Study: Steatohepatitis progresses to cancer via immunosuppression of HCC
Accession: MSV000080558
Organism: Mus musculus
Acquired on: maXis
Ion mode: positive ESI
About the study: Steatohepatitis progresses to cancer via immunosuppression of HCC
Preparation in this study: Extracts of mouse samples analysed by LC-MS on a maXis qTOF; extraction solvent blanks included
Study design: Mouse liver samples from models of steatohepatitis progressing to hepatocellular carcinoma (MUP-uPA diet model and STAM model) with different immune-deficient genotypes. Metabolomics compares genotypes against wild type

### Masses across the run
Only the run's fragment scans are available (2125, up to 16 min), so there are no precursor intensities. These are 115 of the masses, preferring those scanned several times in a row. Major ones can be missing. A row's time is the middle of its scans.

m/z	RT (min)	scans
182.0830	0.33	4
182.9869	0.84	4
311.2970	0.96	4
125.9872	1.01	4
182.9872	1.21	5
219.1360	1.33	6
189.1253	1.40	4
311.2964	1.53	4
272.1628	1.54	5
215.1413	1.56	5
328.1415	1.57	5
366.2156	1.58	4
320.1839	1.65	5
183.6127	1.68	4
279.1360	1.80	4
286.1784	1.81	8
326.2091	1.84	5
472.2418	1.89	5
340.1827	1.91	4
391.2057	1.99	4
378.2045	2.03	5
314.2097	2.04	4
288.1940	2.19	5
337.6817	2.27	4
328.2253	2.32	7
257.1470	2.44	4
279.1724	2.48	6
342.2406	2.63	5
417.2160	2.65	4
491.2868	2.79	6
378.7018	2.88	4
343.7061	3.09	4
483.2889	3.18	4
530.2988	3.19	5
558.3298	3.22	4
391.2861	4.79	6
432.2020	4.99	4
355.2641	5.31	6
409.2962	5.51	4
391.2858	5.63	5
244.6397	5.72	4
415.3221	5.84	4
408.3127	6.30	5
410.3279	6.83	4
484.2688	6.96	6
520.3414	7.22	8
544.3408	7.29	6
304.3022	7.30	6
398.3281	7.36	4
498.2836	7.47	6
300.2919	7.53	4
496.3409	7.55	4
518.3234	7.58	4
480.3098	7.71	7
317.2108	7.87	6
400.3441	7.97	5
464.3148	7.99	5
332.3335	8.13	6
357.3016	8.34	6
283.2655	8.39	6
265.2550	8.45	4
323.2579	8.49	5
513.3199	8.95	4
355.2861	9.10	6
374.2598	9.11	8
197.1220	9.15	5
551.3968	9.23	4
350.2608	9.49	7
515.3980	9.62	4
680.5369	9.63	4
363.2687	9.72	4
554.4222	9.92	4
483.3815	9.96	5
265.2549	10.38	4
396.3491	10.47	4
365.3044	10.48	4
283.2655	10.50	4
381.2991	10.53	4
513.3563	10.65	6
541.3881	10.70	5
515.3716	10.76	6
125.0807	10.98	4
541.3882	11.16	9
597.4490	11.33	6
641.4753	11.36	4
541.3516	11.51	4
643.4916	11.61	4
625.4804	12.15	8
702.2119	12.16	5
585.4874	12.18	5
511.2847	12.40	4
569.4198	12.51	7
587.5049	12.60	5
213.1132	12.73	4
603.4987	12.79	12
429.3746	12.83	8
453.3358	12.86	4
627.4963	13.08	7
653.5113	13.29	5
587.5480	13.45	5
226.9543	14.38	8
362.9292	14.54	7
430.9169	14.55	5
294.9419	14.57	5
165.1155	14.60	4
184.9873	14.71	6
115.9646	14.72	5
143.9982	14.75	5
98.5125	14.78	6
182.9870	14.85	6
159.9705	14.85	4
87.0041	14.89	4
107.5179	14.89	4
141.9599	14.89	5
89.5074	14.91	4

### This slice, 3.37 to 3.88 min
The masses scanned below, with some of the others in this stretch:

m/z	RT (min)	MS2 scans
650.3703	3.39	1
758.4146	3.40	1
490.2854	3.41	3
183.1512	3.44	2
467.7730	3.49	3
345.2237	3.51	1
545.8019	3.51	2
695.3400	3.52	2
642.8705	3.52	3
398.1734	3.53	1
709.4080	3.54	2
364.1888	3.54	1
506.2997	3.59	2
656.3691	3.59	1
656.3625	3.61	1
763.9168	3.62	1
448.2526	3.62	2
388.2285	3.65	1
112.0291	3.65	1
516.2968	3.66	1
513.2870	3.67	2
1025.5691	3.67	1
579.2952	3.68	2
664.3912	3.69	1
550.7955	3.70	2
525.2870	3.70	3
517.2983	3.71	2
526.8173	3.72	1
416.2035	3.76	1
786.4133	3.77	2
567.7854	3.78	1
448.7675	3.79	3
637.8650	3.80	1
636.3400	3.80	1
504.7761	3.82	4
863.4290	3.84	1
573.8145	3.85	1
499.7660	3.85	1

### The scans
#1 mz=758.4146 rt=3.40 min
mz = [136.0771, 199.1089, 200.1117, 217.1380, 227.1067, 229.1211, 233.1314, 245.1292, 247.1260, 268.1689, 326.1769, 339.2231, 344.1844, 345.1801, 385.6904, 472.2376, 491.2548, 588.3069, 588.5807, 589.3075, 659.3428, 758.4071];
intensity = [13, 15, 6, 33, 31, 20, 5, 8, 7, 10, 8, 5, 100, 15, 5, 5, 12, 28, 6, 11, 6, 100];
Likely formula C37H55N7O10 ([M+H]+, ion C37H56N7O10+).
Candidates for C37H55N7O10 [M+H]+, with the chance of each:
- CC(NC(=O)C(N)C(C)C)C(=O)N1CCCC1C(=O)NC(Cc1ccccc1)C(=O)N1CCCC1C(=O)NC(CCC(=O)O)C(=O)NC(C(=O)O)C(C)C (in silico) (0.22)
- none of these (0.78)

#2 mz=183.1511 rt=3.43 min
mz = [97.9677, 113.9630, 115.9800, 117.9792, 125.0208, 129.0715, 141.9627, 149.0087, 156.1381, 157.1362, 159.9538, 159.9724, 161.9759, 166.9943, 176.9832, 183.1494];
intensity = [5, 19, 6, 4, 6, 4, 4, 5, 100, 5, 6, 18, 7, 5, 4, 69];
Likely formula C10H18N2O ([M+H]+, ion C10H19N2O+). A better scan would help confirm this.

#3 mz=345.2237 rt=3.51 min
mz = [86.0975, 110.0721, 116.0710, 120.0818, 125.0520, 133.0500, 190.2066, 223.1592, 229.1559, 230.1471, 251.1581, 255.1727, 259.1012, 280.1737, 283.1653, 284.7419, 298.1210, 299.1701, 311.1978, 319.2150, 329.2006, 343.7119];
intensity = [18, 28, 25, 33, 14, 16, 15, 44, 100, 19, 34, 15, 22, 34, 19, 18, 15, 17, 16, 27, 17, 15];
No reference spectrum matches. No confident formula. Fragments with one fitting formula: 116.0710 C5H10NO2+, 86.0975 C5H12N+. Possible markers: 86.0975 (leucine or isoleucine immonium).

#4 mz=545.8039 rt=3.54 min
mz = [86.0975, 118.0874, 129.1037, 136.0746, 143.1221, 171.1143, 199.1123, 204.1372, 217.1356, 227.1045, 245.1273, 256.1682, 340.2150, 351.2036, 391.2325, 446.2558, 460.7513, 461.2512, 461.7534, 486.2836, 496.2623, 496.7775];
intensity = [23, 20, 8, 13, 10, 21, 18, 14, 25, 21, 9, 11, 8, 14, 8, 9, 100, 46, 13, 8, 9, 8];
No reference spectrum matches. No confident formula. Fragments with one fitting formula: 118.0874 C5H12NO2+, 86.0975 C5H12N+. Possible markers: 86.0975 (leucine or isoleucine immonium).

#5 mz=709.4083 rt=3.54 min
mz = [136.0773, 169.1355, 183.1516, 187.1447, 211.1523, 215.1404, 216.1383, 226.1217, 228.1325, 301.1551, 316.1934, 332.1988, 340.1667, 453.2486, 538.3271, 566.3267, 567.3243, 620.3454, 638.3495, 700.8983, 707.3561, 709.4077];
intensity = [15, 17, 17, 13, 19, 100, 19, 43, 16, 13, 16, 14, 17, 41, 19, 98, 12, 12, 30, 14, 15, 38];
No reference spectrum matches. No confident formula.

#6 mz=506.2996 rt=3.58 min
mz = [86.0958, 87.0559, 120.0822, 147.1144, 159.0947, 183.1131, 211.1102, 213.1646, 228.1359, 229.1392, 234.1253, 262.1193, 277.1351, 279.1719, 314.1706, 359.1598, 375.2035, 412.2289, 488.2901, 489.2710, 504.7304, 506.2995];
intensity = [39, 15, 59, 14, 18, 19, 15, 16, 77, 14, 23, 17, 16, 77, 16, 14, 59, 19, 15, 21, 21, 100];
Ion formula C25H40N5O6+; adduct and structure open.

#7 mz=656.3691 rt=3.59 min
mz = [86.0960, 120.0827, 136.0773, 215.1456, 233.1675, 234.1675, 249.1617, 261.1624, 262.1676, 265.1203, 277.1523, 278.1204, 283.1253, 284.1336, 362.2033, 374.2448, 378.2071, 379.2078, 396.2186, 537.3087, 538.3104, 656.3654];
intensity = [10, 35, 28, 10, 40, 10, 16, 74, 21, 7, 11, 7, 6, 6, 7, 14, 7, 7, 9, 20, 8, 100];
Likely formula C34H49N5O8 ([M+H]+, ion C34H50N5O8+).
Candidates for C34H49N5O8 [M+H]+, with the chance of each:
- CC(C)CC(NC(=O)C(N)Cc1ccccc1)C(=O)NC(CC(C)C)C(=O)NC(Cc1ccc(O)cc1)C(=O)NC(C(=O)O)C(C)O (in silico) (0.11)
- none of these (0.89)

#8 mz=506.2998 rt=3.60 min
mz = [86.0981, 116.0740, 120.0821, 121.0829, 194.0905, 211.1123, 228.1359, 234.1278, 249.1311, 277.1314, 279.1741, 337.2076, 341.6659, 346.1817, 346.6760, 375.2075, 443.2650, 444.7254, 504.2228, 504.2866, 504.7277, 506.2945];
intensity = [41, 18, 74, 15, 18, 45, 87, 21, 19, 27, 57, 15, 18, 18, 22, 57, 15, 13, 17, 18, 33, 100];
Best ion formula, uncertain: C25H40N5O6+.

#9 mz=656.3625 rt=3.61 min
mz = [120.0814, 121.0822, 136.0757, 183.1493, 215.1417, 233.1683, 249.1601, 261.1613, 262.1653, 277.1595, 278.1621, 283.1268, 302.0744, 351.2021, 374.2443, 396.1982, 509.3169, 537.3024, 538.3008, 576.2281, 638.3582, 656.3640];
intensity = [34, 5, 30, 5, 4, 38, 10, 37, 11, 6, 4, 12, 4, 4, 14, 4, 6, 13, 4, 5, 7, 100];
Likely formula C34H49N5O8 ([M+H]+, ion C34H50N5O8+). A better scan would help confirm this.
Candidates for C34H49N5O8 [M+H]+, with the chance of each:
- CC(C)CC(NC(=O)C(N)Cc1ccccc1)C(=O)NC(CC(C)C)C(=O)NC(Cc1ccc(O)cc1)C(=O)NC(C(=O)O)C(C)O (in silico) (0.10)
- none of these (0.90)

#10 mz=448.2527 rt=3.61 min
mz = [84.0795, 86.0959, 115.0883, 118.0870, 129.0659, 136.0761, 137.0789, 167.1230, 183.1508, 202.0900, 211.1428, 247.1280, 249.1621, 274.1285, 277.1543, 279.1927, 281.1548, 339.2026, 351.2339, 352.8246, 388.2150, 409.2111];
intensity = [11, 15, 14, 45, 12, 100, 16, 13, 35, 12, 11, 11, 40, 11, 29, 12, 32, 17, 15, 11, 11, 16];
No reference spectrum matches. No confident formula. Fragments with one fitting formula: 118.0870 C5H12NO2+, 115.0883 C5H11N2O+, 86.0959 C5H12N+, 84.0795 C5H10N+. Possible markers: 86.0959 (leucine or isoleucine immonium).

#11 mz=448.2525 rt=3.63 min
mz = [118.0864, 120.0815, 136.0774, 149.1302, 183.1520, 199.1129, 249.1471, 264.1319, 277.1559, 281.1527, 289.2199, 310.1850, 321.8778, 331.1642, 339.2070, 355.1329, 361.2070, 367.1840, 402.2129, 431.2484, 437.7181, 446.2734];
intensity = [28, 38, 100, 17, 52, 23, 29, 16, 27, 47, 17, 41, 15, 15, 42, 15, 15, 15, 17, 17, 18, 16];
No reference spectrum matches. No confident formula. Neutral losses: C2H6O to 402.2129. Fragments with one fitting formula: 118.0864 C5H12NO2+.

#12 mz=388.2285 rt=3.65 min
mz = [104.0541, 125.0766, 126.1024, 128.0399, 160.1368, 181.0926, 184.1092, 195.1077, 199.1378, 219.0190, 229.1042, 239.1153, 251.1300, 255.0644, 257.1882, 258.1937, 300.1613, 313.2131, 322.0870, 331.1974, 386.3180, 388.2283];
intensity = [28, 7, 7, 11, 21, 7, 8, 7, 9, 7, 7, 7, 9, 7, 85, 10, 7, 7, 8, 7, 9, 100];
Best ion formula, uncertain: C18H34N3O4S+.
Candidates for C18H33N3O4S [M+H]+, with the chance of each:
- CSCCC(N)C(=O)NCC1CCC(C(=O)NC(C(=O)O)C(C)C)CC1 (0.38)
- CCOC(=O)C(NC(=O)C1CCCN1C(=O)C(N)CCSC)C(C)CC (in silico) (0.04)
- none of these (0.58)

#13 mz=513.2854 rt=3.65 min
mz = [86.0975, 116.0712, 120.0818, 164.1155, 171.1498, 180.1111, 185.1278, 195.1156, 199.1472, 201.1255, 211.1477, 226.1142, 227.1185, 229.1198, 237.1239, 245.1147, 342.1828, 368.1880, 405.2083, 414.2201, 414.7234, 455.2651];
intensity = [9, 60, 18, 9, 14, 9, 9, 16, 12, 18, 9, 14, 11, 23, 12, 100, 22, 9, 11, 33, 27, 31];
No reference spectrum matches. No confident formula. Fragments with one fitting formula: 116.0712 C5H10NO2+, 86.0975 C5H12N+.

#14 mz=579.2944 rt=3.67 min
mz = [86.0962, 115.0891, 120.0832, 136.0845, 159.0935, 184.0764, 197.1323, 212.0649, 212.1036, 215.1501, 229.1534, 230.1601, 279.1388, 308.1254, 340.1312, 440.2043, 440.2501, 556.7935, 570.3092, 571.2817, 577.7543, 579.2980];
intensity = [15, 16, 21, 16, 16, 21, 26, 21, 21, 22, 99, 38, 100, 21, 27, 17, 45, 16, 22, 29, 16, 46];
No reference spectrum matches. No confident formula. Fragments with one fitting formula: 115.0891 C5H11N2O+, 86.0962 C5H12N+. Possible markers: 86.0962 (leucine or isoleucine immonium).

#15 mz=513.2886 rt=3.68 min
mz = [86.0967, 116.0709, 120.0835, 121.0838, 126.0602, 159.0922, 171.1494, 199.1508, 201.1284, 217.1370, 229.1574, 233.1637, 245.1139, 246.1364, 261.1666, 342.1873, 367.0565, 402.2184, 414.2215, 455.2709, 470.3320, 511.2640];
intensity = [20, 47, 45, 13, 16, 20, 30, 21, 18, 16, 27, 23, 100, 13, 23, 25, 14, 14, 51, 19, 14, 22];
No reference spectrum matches. No confident formula. Fragments with one fitting formula: 116.0709 C5H10NO2+, 86.0967 C5H12N+. Possible markers: 86.0967 (leucine or isoleucine immonium).

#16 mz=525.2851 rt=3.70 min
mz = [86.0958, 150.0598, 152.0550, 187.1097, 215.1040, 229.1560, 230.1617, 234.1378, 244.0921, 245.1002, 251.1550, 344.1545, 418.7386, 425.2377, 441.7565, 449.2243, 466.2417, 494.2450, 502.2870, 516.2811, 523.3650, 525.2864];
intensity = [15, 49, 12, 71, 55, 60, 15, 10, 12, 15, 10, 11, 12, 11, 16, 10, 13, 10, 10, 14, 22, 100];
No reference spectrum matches. No confident formula. Neutral losses: CH5N to 494.2450. Fragments with one fitting formula: 86.0958 C5H12N+. Possible markers: 86.0958 (leucine or isoleucine immonium).

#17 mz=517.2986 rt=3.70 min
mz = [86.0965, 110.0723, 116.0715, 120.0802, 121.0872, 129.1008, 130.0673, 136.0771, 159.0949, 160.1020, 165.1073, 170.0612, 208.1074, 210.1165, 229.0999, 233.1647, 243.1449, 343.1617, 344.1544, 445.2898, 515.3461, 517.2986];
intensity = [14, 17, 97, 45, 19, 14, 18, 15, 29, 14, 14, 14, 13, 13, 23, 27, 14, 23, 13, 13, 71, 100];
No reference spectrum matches. No confident formula. Fragments with one fitting formula: 116.0715 C5H10NO2+, 86.0965 C5H12N+.

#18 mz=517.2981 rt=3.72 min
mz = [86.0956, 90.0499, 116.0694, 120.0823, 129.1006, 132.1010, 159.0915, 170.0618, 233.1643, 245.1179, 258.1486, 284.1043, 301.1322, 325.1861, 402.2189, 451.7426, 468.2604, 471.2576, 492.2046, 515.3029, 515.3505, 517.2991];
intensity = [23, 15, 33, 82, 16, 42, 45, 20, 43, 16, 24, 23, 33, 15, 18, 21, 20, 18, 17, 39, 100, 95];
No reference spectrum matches. No confident formula. Neutral losses: C2H6O to 471.2576. Fragments with one fitting formula: 86.0956 C5H12N+. Possible markers: 86.0956 (leucine or isoleucine immonium).

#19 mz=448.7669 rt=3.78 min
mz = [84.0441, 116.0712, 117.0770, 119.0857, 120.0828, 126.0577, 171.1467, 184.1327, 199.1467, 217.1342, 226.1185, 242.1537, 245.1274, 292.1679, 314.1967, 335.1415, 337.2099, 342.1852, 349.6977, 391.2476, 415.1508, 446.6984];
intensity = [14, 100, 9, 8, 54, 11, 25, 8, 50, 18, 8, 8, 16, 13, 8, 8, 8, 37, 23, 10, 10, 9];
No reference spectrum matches. No confident formula. Fragments with one fitting formula: 126.0577 C6H8NO2+, 116.0712 C5H10NO2+.

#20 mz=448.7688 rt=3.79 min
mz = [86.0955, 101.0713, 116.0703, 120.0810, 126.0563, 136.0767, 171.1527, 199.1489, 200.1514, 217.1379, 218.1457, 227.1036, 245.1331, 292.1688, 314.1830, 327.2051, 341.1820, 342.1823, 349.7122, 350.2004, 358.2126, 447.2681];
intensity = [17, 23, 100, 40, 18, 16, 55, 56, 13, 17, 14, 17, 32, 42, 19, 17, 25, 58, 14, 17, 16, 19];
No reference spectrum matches. No confident formula. Fragments with one fitting formula: 116.0703 C5H10NO2+, 101.0713 C4H9N2O+, 86.0955 C5H12N+. Possible markers: 86.0955 (leucine or isoleucine immonium).

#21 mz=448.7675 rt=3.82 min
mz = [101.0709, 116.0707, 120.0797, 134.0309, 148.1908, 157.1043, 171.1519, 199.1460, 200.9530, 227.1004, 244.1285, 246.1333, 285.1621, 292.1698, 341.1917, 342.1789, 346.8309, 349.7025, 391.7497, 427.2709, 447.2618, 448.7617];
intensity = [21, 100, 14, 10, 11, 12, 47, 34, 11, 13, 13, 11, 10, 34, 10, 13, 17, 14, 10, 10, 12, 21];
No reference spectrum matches. No confident formula. Fragments with one fitting formula: 116.0707 C5H10NO2+, 101.0709 C4H9N2O+.

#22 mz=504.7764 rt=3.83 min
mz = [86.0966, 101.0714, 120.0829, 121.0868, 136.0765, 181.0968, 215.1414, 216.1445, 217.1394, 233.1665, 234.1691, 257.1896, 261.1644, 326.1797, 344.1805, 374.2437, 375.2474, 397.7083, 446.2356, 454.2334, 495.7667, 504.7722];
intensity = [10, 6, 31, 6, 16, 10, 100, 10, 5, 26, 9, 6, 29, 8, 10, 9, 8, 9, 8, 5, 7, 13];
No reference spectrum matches. No confident formula. Fragments with one fitting formula: 101.0714 C4H9N2O+, 86.0966 C5H12N+.

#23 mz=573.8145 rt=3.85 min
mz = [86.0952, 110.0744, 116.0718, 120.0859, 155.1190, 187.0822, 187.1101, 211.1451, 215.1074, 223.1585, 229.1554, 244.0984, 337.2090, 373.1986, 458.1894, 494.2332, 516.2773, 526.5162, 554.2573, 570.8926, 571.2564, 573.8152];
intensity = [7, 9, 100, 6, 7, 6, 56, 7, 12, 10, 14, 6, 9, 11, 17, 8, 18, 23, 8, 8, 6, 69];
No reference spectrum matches. No confident formula. Fragments with one fitting formula: 116.0718 C5H10NO2+, 86.0952 C5H12N+.

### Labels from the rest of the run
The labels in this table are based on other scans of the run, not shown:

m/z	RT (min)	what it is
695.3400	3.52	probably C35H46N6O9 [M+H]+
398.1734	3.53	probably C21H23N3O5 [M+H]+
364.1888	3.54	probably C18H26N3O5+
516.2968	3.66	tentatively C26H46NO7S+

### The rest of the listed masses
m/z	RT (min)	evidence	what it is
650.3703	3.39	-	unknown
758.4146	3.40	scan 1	probably C37H55N7O10 [M+H]+
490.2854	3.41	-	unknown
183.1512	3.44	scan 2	probably C10H18N2O [M+H]+
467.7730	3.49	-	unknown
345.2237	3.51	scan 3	unknown
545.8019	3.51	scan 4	unknown
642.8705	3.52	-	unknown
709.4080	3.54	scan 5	unknown
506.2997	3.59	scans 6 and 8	C25H40N5O6+
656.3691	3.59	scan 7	probably C34H49N5O8 [M+H]+
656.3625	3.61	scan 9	probably C34H49N5O8 [M+H]+
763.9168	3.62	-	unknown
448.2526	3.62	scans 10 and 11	unknown
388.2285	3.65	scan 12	tentatively C18H34N3O4S+
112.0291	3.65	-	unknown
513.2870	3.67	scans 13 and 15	unknown
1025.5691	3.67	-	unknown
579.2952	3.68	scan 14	unknown
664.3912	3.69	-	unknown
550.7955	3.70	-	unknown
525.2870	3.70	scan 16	unknown
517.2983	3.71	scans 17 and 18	unknown
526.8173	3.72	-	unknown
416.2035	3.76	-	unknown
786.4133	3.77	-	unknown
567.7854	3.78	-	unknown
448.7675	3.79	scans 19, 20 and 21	unknown
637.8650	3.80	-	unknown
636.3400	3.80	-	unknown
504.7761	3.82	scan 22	unknown
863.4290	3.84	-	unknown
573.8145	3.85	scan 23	unknown
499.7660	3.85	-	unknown